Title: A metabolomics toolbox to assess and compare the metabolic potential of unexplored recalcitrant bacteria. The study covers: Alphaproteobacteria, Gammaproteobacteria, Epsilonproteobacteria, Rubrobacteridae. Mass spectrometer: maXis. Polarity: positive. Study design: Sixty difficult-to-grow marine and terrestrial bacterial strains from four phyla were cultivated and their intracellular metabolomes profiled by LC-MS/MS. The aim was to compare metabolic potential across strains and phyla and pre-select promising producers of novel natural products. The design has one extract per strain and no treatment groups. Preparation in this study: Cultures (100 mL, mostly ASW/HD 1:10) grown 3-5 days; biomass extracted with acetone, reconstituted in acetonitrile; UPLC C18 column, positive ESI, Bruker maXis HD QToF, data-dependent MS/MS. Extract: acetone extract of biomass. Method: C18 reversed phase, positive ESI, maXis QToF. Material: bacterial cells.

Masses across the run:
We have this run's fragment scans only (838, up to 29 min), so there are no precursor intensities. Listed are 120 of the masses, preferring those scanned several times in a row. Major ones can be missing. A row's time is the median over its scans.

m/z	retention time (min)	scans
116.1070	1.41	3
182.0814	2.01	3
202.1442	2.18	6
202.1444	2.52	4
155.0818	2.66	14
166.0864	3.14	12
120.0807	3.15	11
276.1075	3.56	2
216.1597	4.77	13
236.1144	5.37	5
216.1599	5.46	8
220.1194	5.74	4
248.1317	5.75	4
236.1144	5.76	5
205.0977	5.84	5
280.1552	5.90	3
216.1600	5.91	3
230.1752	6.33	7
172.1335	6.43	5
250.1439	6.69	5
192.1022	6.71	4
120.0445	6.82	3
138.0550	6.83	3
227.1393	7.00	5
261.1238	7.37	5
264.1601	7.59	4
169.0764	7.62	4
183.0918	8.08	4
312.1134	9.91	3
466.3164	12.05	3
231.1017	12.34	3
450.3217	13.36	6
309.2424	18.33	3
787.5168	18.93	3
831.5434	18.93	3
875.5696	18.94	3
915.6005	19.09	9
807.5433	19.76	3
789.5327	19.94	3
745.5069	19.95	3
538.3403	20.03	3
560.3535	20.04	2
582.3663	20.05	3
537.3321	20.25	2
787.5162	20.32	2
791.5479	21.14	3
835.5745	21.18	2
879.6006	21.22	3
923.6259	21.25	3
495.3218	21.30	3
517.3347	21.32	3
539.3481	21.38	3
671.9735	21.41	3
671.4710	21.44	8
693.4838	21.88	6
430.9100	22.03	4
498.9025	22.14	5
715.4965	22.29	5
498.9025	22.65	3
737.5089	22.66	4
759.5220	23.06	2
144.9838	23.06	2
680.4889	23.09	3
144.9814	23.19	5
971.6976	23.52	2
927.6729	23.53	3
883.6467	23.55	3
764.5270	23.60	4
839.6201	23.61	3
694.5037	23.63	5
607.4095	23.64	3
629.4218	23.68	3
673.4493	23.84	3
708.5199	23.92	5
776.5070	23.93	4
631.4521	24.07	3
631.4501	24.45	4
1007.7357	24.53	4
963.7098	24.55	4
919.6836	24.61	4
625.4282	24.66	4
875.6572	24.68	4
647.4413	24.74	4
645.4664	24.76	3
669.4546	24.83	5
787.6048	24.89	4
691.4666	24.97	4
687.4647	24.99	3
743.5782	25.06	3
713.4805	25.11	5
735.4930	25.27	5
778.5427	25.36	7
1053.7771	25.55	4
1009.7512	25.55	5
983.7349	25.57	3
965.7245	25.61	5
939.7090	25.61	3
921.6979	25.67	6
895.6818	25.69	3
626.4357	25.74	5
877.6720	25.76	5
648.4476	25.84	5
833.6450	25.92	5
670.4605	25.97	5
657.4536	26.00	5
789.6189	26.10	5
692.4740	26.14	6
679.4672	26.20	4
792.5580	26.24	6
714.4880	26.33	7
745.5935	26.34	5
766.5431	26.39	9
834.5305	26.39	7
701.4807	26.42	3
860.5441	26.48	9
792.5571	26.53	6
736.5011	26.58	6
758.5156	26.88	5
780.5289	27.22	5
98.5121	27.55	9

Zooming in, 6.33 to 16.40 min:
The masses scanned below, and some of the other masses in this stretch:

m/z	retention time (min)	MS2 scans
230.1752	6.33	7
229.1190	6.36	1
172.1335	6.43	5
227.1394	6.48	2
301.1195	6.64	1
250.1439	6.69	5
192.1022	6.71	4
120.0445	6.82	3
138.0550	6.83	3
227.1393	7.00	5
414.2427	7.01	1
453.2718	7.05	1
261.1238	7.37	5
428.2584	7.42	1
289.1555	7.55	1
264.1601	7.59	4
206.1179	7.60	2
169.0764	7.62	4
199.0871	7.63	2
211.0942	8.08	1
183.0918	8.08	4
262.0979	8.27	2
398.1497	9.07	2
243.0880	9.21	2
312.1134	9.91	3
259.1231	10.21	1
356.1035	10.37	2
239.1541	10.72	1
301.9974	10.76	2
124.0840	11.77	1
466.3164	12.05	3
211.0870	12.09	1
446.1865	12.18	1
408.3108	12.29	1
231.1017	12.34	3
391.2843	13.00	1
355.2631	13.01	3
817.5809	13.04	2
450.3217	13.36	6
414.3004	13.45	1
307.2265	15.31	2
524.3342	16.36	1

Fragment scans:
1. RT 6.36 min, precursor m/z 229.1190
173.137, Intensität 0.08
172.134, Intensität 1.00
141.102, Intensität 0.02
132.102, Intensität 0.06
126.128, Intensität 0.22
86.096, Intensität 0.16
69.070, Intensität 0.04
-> Tentative composition C10H17N2O4+. A better scan would help confirm this. Much of the strong signal is not assigned to this ion.

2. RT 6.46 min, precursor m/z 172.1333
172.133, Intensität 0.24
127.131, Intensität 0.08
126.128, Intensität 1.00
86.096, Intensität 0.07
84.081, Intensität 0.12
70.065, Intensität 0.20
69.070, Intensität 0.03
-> Composition C9H18NO2+; not identified further. Estimated probability 1.00. Likely class: Carboxylic acids and derivatives.
Peak assignments: 70.065 C4H8N+ loss of C5H10O2 | 84.081 C5H10N+ loss of C4H8O2 | 86.096 C5H12N+ loss of C4H6O2 | 126.128 C8H16N+ loss of CH2O2 | 172.133 precursor

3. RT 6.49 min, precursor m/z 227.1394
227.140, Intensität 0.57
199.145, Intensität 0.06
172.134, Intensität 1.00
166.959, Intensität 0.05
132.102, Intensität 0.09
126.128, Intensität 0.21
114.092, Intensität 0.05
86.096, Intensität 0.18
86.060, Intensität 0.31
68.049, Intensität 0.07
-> [M+H]+ of C11H18N2O3; a weak lead is cyclo(L-Leu-L-4-Hyp), CC(C)CC1NC(=O)C2CC(O)CN2C1=O or something close to it. Estimated probability 0.59. Likely class: Carboxylic acids and derivatives.
Peak assignments: 68.049 C4H6N+ loss of C7H13NO3 | 86.060 C4H8NO+ loss of C7H11NO2 | 86.096 C5H12N+ loss of C6H7NO3 | 114.092 C6H12NO+ loss of C5H7NO2 | 126.128 C8H16N+ loss of C3H3NO3 | 132.102 C6H14NO2+ loss of C5H5NO | 172.134 C9H18NO2+ loss of C2HNO | 199.145 C10H19N2O2+ loss of CO | 227.140 precursor
Ranked candidates for C11H18N2O3 [M+H]+: cyclo(L-Leu-L-4-Hyp), CC(C)CC1NC(=O)C2CC(O)CN2C1=O (0.20) | CC(C)CC1NC(=O)C2C(O)CCN2C1=O (0.10) | CC(C)CC1N=C(O)C2CCC(O)N2C1=O (0.04) | CCC(C)C1NC(=O)C2CCC(O)N2C1=O (0.03) | other (0.63)

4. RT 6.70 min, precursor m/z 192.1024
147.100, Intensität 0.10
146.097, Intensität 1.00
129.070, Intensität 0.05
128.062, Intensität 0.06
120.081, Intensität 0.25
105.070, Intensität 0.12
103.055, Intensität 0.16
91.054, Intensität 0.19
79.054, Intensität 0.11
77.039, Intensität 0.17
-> Level 3: related to the [M+H]+ ion of 2-Hydroxy-N-phenylpropanamide, CC(O)C(=O)Nc1ccccc1, with +C2H2 (+26.0157 Da). So [M+H]+ of C11H13NO2. Reads as C2H2 more (two carbons and a double bond). The link is tentative.
Peak assignments: 77.039 C6H5+ loss of C5H9NO2 | 79.054 C6H7+ loss of C5H7NO2 | 91.054 C7H7+ loss of C4H7NO2 | 103.055 C8H7+ loss of C3H7NO2 | 105.070 C8H9+ loss of C3H5NO2 | 120.081 C8H10N+ loss of C3H4O2 | 129.070 C10H9+ loss of CH5NO2 | 146.097 C10H12N+ loss of CH2O2

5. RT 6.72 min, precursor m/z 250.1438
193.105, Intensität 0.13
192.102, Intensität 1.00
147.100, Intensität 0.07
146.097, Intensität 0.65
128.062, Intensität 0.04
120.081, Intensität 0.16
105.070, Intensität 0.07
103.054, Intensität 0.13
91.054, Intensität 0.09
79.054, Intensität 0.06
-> Composition C14H20NO3+; not identified further. Estimated probability 1.00. Likely class: Carboxylic acids and derivatives.
Peak assignments: 79.054 C6H7+ loss of C8H13NO3 | 91.054 C7H7+ loss of C7H13NO3 | 103.054 C8H7+ loss of C6H13NO3 | 105.070 C8H9+ loss of C6H11NO3 | 120.081 C8H10N+ loss of C6H10O3 | 146.097 C10H12N+ loss of C4H8O3 | 192.102 C11H14NO2+ loss of C3H6O

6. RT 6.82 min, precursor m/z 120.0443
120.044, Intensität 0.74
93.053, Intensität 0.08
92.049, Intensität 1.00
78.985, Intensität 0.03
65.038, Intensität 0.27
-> Likely 2-Aminobenzoic acid, Nc1ccccc1C(=O)O (C7H7NO2, [M+H-H2O]+). Estimated probability 0.74.
Peak assignments: 65.038 C5H5+ loss of C2HNO | 92.049 C6H6N+ loss of CO | 120.044 precursor
Ranked candidates for C7H7NO2 [M+H-H2O]+: 2-Aminobenzoic acid, Nc1ccccc1C(=O)O (0.74) | other (0.26)

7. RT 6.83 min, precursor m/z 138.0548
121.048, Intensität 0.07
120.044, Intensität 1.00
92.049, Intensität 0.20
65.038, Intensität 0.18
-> Elutes with scan 6, and the two masses fit one molecule, C7H7NO2, as [M+H-H2O]+ there and [M+H]+ here. [M+H]+ of 2-Aminobenzoic acid (C7H7NO2); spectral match. Nc1ccccc1C(=O)O. (Benzenoids > Benzene and substituted derivatives).
Peak assignments: 65.038 C5H5+ loss of C2H3NO2 | 92.049 C6H6N+ loss of CH2O2 | 120.044 C7H6NO+ loss of H2O

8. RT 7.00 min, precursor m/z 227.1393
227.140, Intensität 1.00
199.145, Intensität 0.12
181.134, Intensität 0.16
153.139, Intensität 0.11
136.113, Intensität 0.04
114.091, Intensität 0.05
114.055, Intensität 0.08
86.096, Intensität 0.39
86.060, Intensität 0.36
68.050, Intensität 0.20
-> Composition C11H19N2O3+; not identified further. Estimated probability 1.00. Likely class: Carboxylic acids and derivatives.
Peak assignments: 68.050 C4H6N+ loss of C7H13NO3 | 86.060 C4H8NO+ loss of C7H11NO2 | 86.096 C5H12N+ loss of C6H7NO3 | 114.055 C5H8NO2+ loss of C6H11NO | 114.091 C6H12NO+ loss of C5H7NO2 | 136.113 C9H14N+ loss of C2H5NO3 | 153.139 C9H17N2+ loss of C2H2O3 | 181.134 C10H17N2O+ loss of CH2O2 | 199.145 C10H19N2O2+ loss of CO | 227.140 precursor

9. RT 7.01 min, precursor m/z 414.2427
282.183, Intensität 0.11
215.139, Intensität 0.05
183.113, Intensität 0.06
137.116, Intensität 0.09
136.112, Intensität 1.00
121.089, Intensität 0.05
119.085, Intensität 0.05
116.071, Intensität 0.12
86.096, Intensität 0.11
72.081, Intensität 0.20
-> Fragments with one fitting formula: 136.112 C9H14N+, 116.071 C5H10NO2+, 86.096 C5H12N+, 72.081 C4H10N+. Formula candidates: C20H36N3O4S+ 0.42.

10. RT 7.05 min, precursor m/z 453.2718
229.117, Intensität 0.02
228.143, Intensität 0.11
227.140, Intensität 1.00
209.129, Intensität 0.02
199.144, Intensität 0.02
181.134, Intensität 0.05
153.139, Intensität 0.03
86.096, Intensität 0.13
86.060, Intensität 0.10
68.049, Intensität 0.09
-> Composition C22H37N4O6+; not identified further. Estimated probability 1.00. Likely class: Carboxylic acids and derivatives.
Peak assignments: 68.049 C4H6N+ | 86.060 C4H8NO+ | 86.096 C5H12N+ | 181.134 C10H17N2O+ | 227.140 C11H19N2O3+

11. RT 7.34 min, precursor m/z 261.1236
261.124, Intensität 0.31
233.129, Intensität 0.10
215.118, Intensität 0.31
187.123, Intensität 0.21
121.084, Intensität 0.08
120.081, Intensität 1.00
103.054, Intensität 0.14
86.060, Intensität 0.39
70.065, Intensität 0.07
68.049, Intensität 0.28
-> Likely cyclo(-L-Phe-D-6-Hyp), O=C1C(Cc2ccccc2)N=C(O)C2(O)CCCN12 or a close isomer (C14H16N2O3, [M+H]+). Estimated probability 0.73. Likely class: Carboxylic acids and derivatives.
Peak assignments: 68.049 C4H6N+ loss of C10H11NO3 | 70.065 C4H8N+ loss of C10H9NO3 | 86.060 C4H8NO+ loss of C10H9NO2 | 103.054 C8H7+ loss of C6H10N2O3 | 120.081 C8H10N+ loss of C6H7NO3 | 187.123 C12H15N2+ loss of C2H2O3 | 215.118 C13H15N2O+ loss of CH2O2 | 233.129 C13H17N2O2+ loss of CO | 261.124 precursor

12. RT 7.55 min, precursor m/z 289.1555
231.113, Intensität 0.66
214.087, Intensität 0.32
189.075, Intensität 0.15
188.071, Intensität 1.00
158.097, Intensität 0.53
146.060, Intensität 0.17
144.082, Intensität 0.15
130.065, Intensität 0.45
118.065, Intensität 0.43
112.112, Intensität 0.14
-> [M+H]+ of C16H20N2O3; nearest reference [nH]1cc(CC(NC(C)CC(C)=O)C(=O)O)c2ccccc12, or a close isomer.
Peak assignments: 118.065 C8H8N+ loss of C8H13NO3 | 130.065 C9H8N+ loss of C7H13NO3 | 146.060 C9H8NO+ loss of C7H13NO2 | 158.097 C11H12N+ loss of C5H9NO3 | 188.071 C11H10NO2+ loss of C5H11NO | 214.087 C13H12NO2+ loss of C3H9NO | 231.113 C13H15N2O2+ loss of C3H6O

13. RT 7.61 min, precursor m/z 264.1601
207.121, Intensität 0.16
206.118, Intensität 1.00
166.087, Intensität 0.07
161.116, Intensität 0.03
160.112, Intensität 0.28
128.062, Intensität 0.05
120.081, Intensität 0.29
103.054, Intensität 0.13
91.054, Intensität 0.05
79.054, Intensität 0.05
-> Likely formula C15H21NO3 ([M+H]+, ion C15H22NO3+). Estimated probability 0.99. Likely class: Carboxylic acids and derivatives.
Peak assignments: 79.054 C6H7+ loss of C9H15NO3 | 91.054 C7H7+ loss of C8H15NO3 | 103.054 C8H7+ loss of C7H15NO3 | 120.081 C8H10N+ loss of C7H12O3 | 160.112 C11H14N+ loss of C4H8O3 | 166.087 C9H12NO2+ loss of C6H10O | 206.118 C12H16NO2+ loss of C3H6O
Ranked candidates for C15H21NO3 [M+H]+: CC(=O)CC(C)(C)NC(Cc1ccccc1)C(=O)O (in silico) (0.11) | other (0.89)

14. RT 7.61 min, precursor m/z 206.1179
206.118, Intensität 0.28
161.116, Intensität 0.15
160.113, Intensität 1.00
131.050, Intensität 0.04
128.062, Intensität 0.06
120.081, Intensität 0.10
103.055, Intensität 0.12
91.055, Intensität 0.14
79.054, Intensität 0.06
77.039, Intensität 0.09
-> Composition C12H16NO2+; not identified further. Estimated probability 1.00. Likely class: Carboxylic acids and derivatives.
Peak assignments: 77.039 C6H5+ loss of C6H11NO2 | 79.054 C6H7+ loss of C6H9NO2 | 91.055 C7H7+ loss of C5H9NO2 | 103.055 C8H7+ loss of C4H9NO2 | 120.081 C8H10N+ loss of C4H6O2 | 160.113 C11H14N+ loss of CH2O2 | 206.118 precursor

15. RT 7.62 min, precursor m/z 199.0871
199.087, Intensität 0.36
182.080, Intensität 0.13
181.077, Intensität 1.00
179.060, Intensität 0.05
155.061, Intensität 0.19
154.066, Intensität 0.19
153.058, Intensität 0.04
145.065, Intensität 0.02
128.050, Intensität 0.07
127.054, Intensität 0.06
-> Likely formula C12H10N2O ([M+H]+, ion C12H11N2O+). Estimated probability 0.99.
Peak assignments: 127.054 C10H7+ loss of C2H4N2O | 128.050 C9H6N+ loss of C3H5NO | 154.066 C11H8N+ loss of CH3NO | 155.061 C10H7N2+ loss of C2H4O | 181.077 C12H9N2+ loss of H2O | 199.087 precursor
Ranked candidates for C12H10N2O [M+H]+: OCc1nccc2c1[nH]c1ccccc12 (0.19) | 9H-pyrido[3,4-b]indol-3-ylmethanol, OCc1cc2c(cn1)[nH]c1ccccc12 (0.12) | other (0.69)

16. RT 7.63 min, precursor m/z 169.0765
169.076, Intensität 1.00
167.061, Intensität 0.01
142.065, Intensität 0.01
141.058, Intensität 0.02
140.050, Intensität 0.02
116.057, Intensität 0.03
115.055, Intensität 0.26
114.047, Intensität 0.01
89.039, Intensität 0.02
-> [M+H]+ of Norharman (C11H8N2); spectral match. c1ccc2c(c1)[nH]c1cnccc12. Compound class: Organoheterocyclic compounds > Indoles and derivatives.
Peak assignments: 89.039 C7H5+ loss of C4H4N2 | 115.055 C9H7+ loss of C2H2N2 | 140.050 C10H6N+ loss of CH3N | 142.065 C10H8N+ loss of HCN | 169.076 precursor

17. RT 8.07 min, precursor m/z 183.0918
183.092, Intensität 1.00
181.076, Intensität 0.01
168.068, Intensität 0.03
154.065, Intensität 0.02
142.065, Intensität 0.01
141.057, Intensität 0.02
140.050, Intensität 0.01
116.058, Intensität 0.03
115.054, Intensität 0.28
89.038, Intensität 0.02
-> Putatively Harman (C12H10N2, [M+H]+): c1cccc2c1[nH]c1c(C)nccc12. Class: Alkaloids and derivatives > Harmala alkaloids.
Peak assignments: 89.038 C7H5+ loss of C5H6N2 | 115.054 C9H7+ loss of C3H4N2 | 140.050 C10H6N+ loss of C2H5N | 142.065 C10H8N+ loss of C2H3N | 154.065 C11H8N+ loss of CH3N | 168.068 C11H8N2+• | 183.092 precursor

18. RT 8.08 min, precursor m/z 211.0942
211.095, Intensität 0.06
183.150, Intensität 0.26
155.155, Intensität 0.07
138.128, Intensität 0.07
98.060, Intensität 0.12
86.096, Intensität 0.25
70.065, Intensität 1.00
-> Fragments with one fitting formula: 70.065 C4H8N+.

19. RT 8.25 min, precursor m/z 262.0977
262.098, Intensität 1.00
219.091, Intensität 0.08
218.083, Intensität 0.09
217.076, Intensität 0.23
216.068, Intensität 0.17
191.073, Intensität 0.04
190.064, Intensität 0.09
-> Likely formula C16H11N3O ([M+H]+, ion C16H12N3O+). Estimated probability 0.97.
Peak assignments: 190.064 C14H8N+ loss of C2H4N2O | 191.073 C14H9N+• | 216.068 C15H8N2+• | 217.076 C15H9N2+ loss of CH3NO | 218.083 C15H10N2+• | 219.091 C15H11N2+ loss of HNCO | 262.098 precursor
Ranked candidates for C16H11N3O [M+H]+: 10H-indolo[3,2-b]quinoline-11-carboxamide, NC(=O)c1c2ccccc2nc2c1[nH]c1ccccc12 (0.25) | other (0.75)

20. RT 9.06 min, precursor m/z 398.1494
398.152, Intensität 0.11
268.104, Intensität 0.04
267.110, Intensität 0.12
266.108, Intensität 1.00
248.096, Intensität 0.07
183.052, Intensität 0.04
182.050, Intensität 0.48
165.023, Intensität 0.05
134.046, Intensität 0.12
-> Likely formula C16H23N5O5S ([M+H]+, ion C16H24N5O5S+). Estimated probability 0.82. Likely class: Purine nucleosides.
Peak assignments: 165.023 C6H5N4S+ | 182.050 C6H8N5S+ | 266.108 C11H16N5OS+ loss of C5H8O4 | 398.152 precursor
Ranked candidates for C16H23N5O5S [M+H]+: 2-Methylthioribosyl-trans-zeatin, CSc1nc(NCC=C(C)CO)c2ncn(C3OC(CO)C(O)C3O)c2n1 (0.15) | CSc1nc(NC(O)C=C(C)C)c2ncn(C3OC(CO)C(O)C3O)c2n1 (0.11) | other (0.74)

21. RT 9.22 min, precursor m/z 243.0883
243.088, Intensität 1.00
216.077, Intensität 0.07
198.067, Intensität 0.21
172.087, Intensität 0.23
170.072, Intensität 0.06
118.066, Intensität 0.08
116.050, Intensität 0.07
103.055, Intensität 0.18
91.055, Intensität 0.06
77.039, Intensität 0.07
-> Neutral formula C12H10N4O2 ([M+H]+); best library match lumichrome, SMILES Cc1cc2nc3[nH]c(=O)[nH]c(=O)c3nc2cc1C. Compound class: Organoheterocyclic compounds / Pteridines and derivatives.
Peak assignments: 77.039 C6H5+ phenyl | 91.055 C7H7+ loss of C5H4N4O2 | 103.055 C8H7+ loss of C4H4N4O2 | 116.050 C8H6N+ loss of C4H5N3O2 | 170.072 C10H8N3+ loss of C2H3NO2 | 172.087 C10H10N3+ loss of C2HNO2 | 198.067 C11H8N3O+ loss of CH3NO | 216.077 C11H10N3O2+ loss of HCN | 243.088 precursor

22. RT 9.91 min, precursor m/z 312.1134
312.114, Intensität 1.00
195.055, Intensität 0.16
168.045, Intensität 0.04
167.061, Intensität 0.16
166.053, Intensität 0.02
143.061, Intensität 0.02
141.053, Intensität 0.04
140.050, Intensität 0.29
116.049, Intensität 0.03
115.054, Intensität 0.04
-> Likely formula C20H13N3O ([M+H]+, ion C20H14N3O+). Estimated probability 0.86.
Peak assignments: 115.054 C9H7+ loss of C11H7N3O | 116.049 C8H6N+ loss of C12H8N2O | 140.050 C10H6N+ loss of C10H8N2O | 143.061 C9H7N2+ loss of C11H7NO | 167.061 C11H7N2+ loss of C9H7NO | 168.045 C11H6NO+ loss of C9H8N2 | 195.055 C12H7N2O+ loss of C8H7N | 312.114 precursor
Ranked candidates for C20H13N3O [M+H]+: (1H-Indol-3-yl)(9H-pyrido[3,4-b]indol-1-yl)methanone, O=C(c1c[nH]c2ccccc12)c1nccc2c1[nH]c1ccccc12 (0.18) | Marinoquinoline F, O=C(c1c[nH]c2ccccc12)c1nc2ccccc2c2cc[nH]c12 (0.12) | 2-(1H-indole-3-carbonyl)-3-(1H-indol-3-yl)prop-2-enenitrile, N#CC(=Cc1c[nH]c2ccccc12)C(=O)c1c[nH]c2ccccc12 (0.11) | prodeoxyviolacein, O=C1N=C(c2c[nH]c3ccccc23)C=C1c1c[nH]c2ccccc12 (0.10) | other (0.49)

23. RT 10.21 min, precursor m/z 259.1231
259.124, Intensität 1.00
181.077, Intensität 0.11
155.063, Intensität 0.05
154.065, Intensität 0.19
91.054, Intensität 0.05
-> Likely formula C18H14N2 ([M+H]+, ion C18H15N2+). Estimated probability 1.00.
Peak assignments: 91.054 C7H7+ loss of C11H8N2 | 154.065 C11H8N+ loss of C7H7N | 181.077 C12H9N2+ loss of C6H6 | 259.124 precursor
Ranked candidates for C18H14N2 [M+H]+: 1-benzyl-9H-pyrido[3,4-b]indole, c1ccc(Cc2nccc3c2[nH]c2ccccc23)cc1 (0.25) | Marinoquinoline C, c1ccc(Cc2nc3ccccc3c3cc[nH]c23)cc1 (0.08) | other (0.67)

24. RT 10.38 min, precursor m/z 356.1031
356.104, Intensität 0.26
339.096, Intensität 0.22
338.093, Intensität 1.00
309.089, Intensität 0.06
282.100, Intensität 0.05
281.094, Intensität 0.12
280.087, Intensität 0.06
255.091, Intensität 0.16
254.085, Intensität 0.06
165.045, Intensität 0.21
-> Likely formula C21H13N3O3 ([M+H]+, ion C21H14N3O3+). Estimated probability 0.95.
Peak assignments: 255.091 C18H11N2+ loss of C3H3NO3 | 280.087 C19H10N3+ loss of C2H4O3 | 281.094 C19H11N3+• | 338.093 C21H12N3O2+ loss of H2O | 356.104 precursor
Ranked candidates for C21H13N3O3 [M+H]+: N#CC(=Cc1ccc(-c2ccccc2C(=O)O)o1)c1nc2ccccc2[nH]1 (0.18) | O=C(O)c1cc2c([nH]c3ccccc32)c(=O)c(-c2c[nH]c3ccccc23)n1 (0.16) | Pityriacitrin B, O=C(O)c1cc2c([nH]c3ccccc32)c(C(=O)c2c[nH]c3ccccc23)n1 (0.07) | O=C(O)c1[nH]c(O)c2c1c1c3ccccc3[nH]c1c1[nH]c3ccccc3c12 (0.05) | other (0.54)

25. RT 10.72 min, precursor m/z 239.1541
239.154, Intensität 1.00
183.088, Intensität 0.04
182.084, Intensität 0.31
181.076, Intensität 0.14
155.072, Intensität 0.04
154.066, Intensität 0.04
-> Composition C16H19N2+; not identified further. Estimated probability 1.00.
Peak assignments: 154.066 C11H8N+ loss of C5H11N | 181.076 C12H9N2+ loss of C4H10 | 182.084 C12H10N2+• | 239.154 precursor

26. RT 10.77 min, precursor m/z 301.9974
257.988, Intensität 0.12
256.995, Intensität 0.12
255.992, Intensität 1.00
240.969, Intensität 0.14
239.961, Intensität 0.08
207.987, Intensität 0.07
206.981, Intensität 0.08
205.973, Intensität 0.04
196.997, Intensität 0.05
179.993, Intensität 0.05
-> Reads as metal adduct ion. Estimated probability 0.57.

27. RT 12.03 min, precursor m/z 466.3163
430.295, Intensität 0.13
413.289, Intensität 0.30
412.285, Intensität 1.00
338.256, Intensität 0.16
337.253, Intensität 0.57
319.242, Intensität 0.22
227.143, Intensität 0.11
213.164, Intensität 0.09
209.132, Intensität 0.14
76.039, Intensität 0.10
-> Putatively glycocholic acid (C26H43NO6, [M+H]+): CC(CCC(=O)NCC(=O)O)C1CCC2C3C(O)CC4CC(O)CCC4(C)C3CC(O)C12C. Belongs to Steroids and steroid derivatives.
Peak assignments: 76.039 C2H6NO2+ | 209.132 C16H17+ | 213.164 C16H21+ | 227.143 C16H19O+ | 319.242 C24H31+ | 337.253 C24H33O+ | 412.285 C26H38NO3+ loss of 3 H2O | 430.295 C26H40NO4+ loss of 2 H2O

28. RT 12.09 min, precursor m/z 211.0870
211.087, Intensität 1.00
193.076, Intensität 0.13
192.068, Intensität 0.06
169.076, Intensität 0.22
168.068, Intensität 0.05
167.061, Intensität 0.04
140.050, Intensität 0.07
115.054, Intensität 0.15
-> [M+H]+ of C13H10N2O; a weak lead is 1-acetyl beta carboline, CC(=O)c1nccc2c1[nH]c1ccccc12 or something close to it. Estimated probability 0.58.
Peak assignments: 115.054 C9H7+ loss of C4H4N2O | 140.050 C10H6N+ loss of C3H5NO | 167.061 C11H7N2+ loss of C2H4O | 168.068 C11H8N2+• | 169.076 C11H9N2+ loss of C2H2O | 192.068 C13H8N2+• | 193.076 C13H9N2+ loss of H2O | 211.087 precursor
Ranked candidates for C13H10N2O [M+H]+: 1-acetyl beta carboline, CC(=O)c1nccc2c1[nH]c1ccccc12 (0.48) | 1-(1H-perimidin-2-yl)ethanone, CC(=O)C1=Nc2cccc3cccc(c23)N1 (0.06) | 1-(9H-pyrido[3,4-b]indol-4-yl)ethanone, CC(=O)c1cncc2[nH]c3ccccc3c12 (0.03) | other (0.43)

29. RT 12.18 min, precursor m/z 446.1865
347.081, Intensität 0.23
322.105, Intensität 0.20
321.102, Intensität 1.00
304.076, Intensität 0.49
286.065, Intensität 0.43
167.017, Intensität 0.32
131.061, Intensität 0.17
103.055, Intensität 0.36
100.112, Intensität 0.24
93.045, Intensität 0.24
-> Likely formula C21H27N5O4S ([M+H]+, ion C21H28N5O4S+). Estimated probability 0.99. Likely class: Benzene and substituted derivatives.
Peak assignments: 93.045 C5H5N2+ | 100.112 C6H14N+ | 103.055 C8H7+ | 131.061 C8H7N2+ | 167.017 C8H7O2S+ | 286.065 C14H12N3O2S+ loss of C7H16N2O2 | 304.076 C14H14N3O3S+ loss of C7H14N2O | 321.102 C14H17N4O3S+ loss of C7H11NO | 347.081 C15H15N4O4S+ loss of C6H13N

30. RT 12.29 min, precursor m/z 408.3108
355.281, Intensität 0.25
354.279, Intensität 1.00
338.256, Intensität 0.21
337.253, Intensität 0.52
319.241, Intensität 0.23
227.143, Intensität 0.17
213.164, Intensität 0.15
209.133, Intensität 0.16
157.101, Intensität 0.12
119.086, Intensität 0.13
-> Level 3: related to the [M+H]+ ion of glycocholic acid, CC(CCC(=O)NCC(=O)O)C1CCC2C3C(O)CC4CC(O)CCC4(C)C3CC(O)C12C, with -C2H2O2 (-58.0055 Da). Ion C24H42NO4+, neutral C24H41NO4. The formula is firmer than the structure.
Peak assignments: 119.086 C9H11+ | 157.101 C12H13+ | 209.133 C16H17+ | 213.164 C16H21+ | 319.241 C24H31+ | 337.253 C24H33O+ | 354.279 C24H36NO+ loss of 3 H2O

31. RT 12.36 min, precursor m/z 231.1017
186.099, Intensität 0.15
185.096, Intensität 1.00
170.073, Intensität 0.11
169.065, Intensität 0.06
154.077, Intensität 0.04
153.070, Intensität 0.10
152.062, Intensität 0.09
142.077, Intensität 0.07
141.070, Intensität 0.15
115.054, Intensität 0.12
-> Likely formula C14H14O3 ([M+H]+, ion C14H15O3+). Estimated probability 1.00. Likely class: Naphthalenes.
Peak assignments: 115.054 C9H7+ loss of C5H8O3 | 141.070 C11H9+ loss of C3H6O3 | 153.070 C12H9+ loss of C2H6O3 | 169.065 C12H9O+ loss of C2H6O2 | 170.073 C12H10O+• | 185.096 C13H13O+ loss of CH2O2

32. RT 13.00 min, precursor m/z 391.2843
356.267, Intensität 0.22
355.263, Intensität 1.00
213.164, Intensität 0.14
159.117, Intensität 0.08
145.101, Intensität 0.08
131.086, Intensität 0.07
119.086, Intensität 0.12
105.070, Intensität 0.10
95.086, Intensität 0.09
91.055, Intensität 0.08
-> Composition C24H39O4+; not identified further. Estimated probability 1.00. Likely class: Steroids and steroid derivatives.
Peak assignments: 91.055 C7H7+ | 95.086 C7H11+ | 105.070 C8H9+ | 119.086 C9H11+ | 131.086 C10H11+ | 145.101 C11H13+ | 159.117 C12H15+ | 213.164 C16H21+ loss of C8H18O4 | 355.263 C24H35O2+ loss of 2 H2O

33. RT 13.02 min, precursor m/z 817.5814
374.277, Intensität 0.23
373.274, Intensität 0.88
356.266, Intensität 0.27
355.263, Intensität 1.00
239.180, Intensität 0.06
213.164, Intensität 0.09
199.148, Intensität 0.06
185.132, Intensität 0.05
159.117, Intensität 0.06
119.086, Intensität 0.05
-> Composition C48H81O10+; not identified further. Estimated probability 1.00. Likely class: Steroids and steroid derivatives.
Peak assignments: 119.086 C9H11+ | 159.117 C12H15+ | 185.132 C14H17+ | 199.148 C15H19+ | 213.164 C16H21+ | 239.180 C18H23+ | 355.263 C24H35O2+ | 373.274 C24H37O3+

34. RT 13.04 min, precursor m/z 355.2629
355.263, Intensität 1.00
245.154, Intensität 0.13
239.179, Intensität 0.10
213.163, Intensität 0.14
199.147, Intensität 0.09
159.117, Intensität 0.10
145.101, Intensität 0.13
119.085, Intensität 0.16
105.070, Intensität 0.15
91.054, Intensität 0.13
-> Composition C24H35O2+; not identified further. Estimated probability 1.00. Likely class: Steroids and steroid derivatives.
Peak assignments: 91.054 C7H7+ | 105.070 C8H9+ | 119.085 C9H11+ | 145.101 C11H13+ | 159.117 C12H15+ loss of C12H20O2 | 199.147 C15H19+ loss of C9H16O2 | 213.163 C16H21+ loss of C8H14O2 | 239.179 C18H23+ loss of C6H12O2 | 245.154 C16H21O2+ loss of C8H14 | 355.263 precursor

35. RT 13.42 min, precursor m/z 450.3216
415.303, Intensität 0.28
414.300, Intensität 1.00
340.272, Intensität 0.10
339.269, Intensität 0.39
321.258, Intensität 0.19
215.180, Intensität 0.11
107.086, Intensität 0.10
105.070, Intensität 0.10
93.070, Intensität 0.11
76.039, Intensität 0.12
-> [M+H]+ of C26H43NO5: Glycoursodeoxycholic acid, CC(CCC(=O)NCC(=O)O)C1CCC2C3C(O)CC4CC(O)CCC4(C)C3CCC12C, or an isomer much like it. Estimated probability 0.93. Likely class: Steroids and steroid derivatives. A better scan would help confirm this.
Peak assignments: 76.039 C2H6NO2+ | 93.070 C7H9+ | 105.070 C8H9+ | 107.086 C8H11+ | 215.180 C16H23+ | 321.258 C24H33+ | 339.269 C24H35O+ | 414.300 C26H40NO3+ loss of 2 H2O
Ranked candidates for C26H43NO5 [M+H]+: Glycoursodeoxycholic acid, CC(CCC(=O)NCC(=O)O)C1CCC2C3C(O)CC4CC(O)CCC4(C)C3CCC12C (0.36) | glycodeoxycholic acid, CC(CCC(=O)NCC(=O)O)C1CCC2C3CCC4CC(O)CCC4(C)C3CC(O)C12C (0.06) | Glycohyodeoxycholic acid, CC(CCC(=O)NCC(=O)O)C1CCC2C3CC(O)C4CC(O)CCC4(C)C3CCC12C (0.05) | other (0.53)

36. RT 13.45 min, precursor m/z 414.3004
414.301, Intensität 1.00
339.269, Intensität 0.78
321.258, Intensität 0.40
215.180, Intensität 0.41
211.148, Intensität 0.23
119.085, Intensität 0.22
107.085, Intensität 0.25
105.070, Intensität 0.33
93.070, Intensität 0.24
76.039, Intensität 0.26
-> Composition C26H40NO3+; not identified further. Estimated probability 1.00. Likely class: Steroids and steroid derivatives.
Peak assignments: 76.039 C2H6NO2+ | 93.070 C7H9+ | 105.070 C8H9+ | 107.085 C8H11+ | 119.085 C9H11+ | 211.148 C16H19+ | 215.180 C16H23+ loss of C10H17NO3 | 321.258 C24H33+ loss of C2H7NO3 | 339.269 C24H35O+ loss of C2H5NO2 | 414.301 precursor

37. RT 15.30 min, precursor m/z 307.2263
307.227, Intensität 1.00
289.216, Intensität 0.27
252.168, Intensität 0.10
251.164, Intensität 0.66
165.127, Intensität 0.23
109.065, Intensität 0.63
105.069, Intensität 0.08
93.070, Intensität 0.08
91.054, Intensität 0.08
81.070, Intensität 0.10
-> Composition C19H31O3+; not identified further. Estimated probability 1.00.
Peak assignments: 81.070 C6H9+ | 91.054 C7H7+ | 93.070 C7H9+ | 105.069 C8H9+ | 109.065 C7H9O+ loss of C12H22O2 | 165.127 C11H17O+ loss of C8H14O2 | 251.164 C15H23O3+ loss of C4H8 | 289.216 C19H29O2+ loss of H2O | 307.227 precursor

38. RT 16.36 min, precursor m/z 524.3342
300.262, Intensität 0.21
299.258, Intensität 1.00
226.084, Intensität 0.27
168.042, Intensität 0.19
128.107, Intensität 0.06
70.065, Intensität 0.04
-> [M+H]+ of C25H50NO8P; a weak lead is CCCCCCCCCCCCCCC(=O)OCC(O)COP(=O)(O)OCCNC(=O)CCCC or something close to it. Estimated probability 0.65. Likely class: Glycerophospholipids.
Peak assignments: 70.065 C4H8N+ | 128.107 C7H14NO+ | 168.042 C4H11NO4P+ | 226.084 C7H17NO5P+ | 299.258 C18H35O3+

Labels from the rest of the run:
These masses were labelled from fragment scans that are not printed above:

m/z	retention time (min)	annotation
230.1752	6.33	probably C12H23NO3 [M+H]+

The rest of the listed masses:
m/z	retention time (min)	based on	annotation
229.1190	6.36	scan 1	tentatively C10H17N2O4+ (the spectrum may be mixed)
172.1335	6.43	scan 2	C9H18NO2+
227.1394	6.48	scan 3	tentatively cyclo(L-Leu-L-4-Hyp) or an isomer, C11H18N2O3 [M+H]+
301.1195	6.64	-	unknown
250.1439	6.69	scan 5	C14H20NO3+
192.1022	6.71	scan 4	probably C11H13NO2 [M+H]+
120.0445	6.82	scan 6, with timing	probably [M+H-H2O]+ of the molecule that gives 138.0550 (putatively 2-Aminobenzoic acid)
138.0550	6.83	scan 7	putatively 2-Aminobenzoic acid, C7H7NO2 [M+H]+
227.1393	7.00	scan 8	C11H19N2O3+
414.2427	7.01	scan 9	unknown
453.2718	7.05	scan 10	C22H37N4O6+
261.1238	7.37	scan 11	likely cyclo(-L-Phe-D-6-Hyp) or an isomer, C14H16N2O3 [M+H]+
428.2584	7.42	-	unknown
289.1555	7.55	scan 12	tentatively CC(=O)CC(C)NC(Cc1c[nH]c2ccccc12)C(=O)O or an isomer, C16H20N2O3 [M+H]+
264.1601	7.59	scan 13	probably C15H21NO3 [M+H]+
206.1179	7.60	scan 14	C12H16NO2+
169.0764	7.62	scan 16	putatively Norharman, C11H8N2 [M+H]+
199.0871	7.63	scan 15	probably C12H10N2O [M+H]+
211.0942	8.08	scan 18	unknown
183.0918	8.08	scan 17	putatively Harman, C12H10N2 [M+H]+
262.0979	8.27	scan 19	probably C16H11N3O [M+H]+
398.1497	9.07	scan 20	probably C16H23N5O5S [M+H]+
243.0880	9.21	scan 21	putatively lumichrome, C12H10N4O2 [M+H]+
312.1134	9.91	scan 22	probably C20H13N3O [M+H]+
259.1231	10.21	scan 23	probably C18H14N2 [M+H]+
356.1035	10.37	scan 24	probably C21H13N3O3 [M+H]+
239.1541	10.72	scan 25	C16H19N2+
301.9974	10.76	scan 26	probably a metal adduct ion
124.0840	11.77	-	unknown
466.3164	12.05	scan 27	putatively glycocholic acid, C26H43NO6 [M+H]+
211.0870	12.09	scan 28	tentatively 1-acetyl beta carboline or an isomer, C13H10N2O [M+H]+
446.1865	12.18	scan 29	probably C21H27N5O4S [M+H]+
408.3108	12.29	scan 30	probably C24H41NO4 [M+H]+
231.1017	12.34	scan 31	probably C14H14O3 [M+H]+
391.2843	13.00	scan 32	C24H39O4+
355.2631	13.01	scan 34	C24H35O2+
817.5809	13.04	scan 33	C48H81O10+
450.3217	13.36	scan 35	likely Glycoursodeoxycholic acid or an isomer, C26H43NO5 [M+H]+
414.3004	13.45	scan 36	C26H40NO3+
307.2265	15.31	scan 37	C19H31O3+
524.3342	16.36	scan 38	tentatively CCCCCCCCCCCCCCC(=O)OCC(O)COP(=O)(O)OCCNC(=O)CCCC or an isomer, C25H50NO8P [M+H]+

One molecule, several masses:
- At 6.83 min, 2 masses probably come from one molecule, putatively 2-Aminobenzoic acid (C7H7NO2): 138.0550 [M+H]+ and 120.0445 [M+H-H2O]+.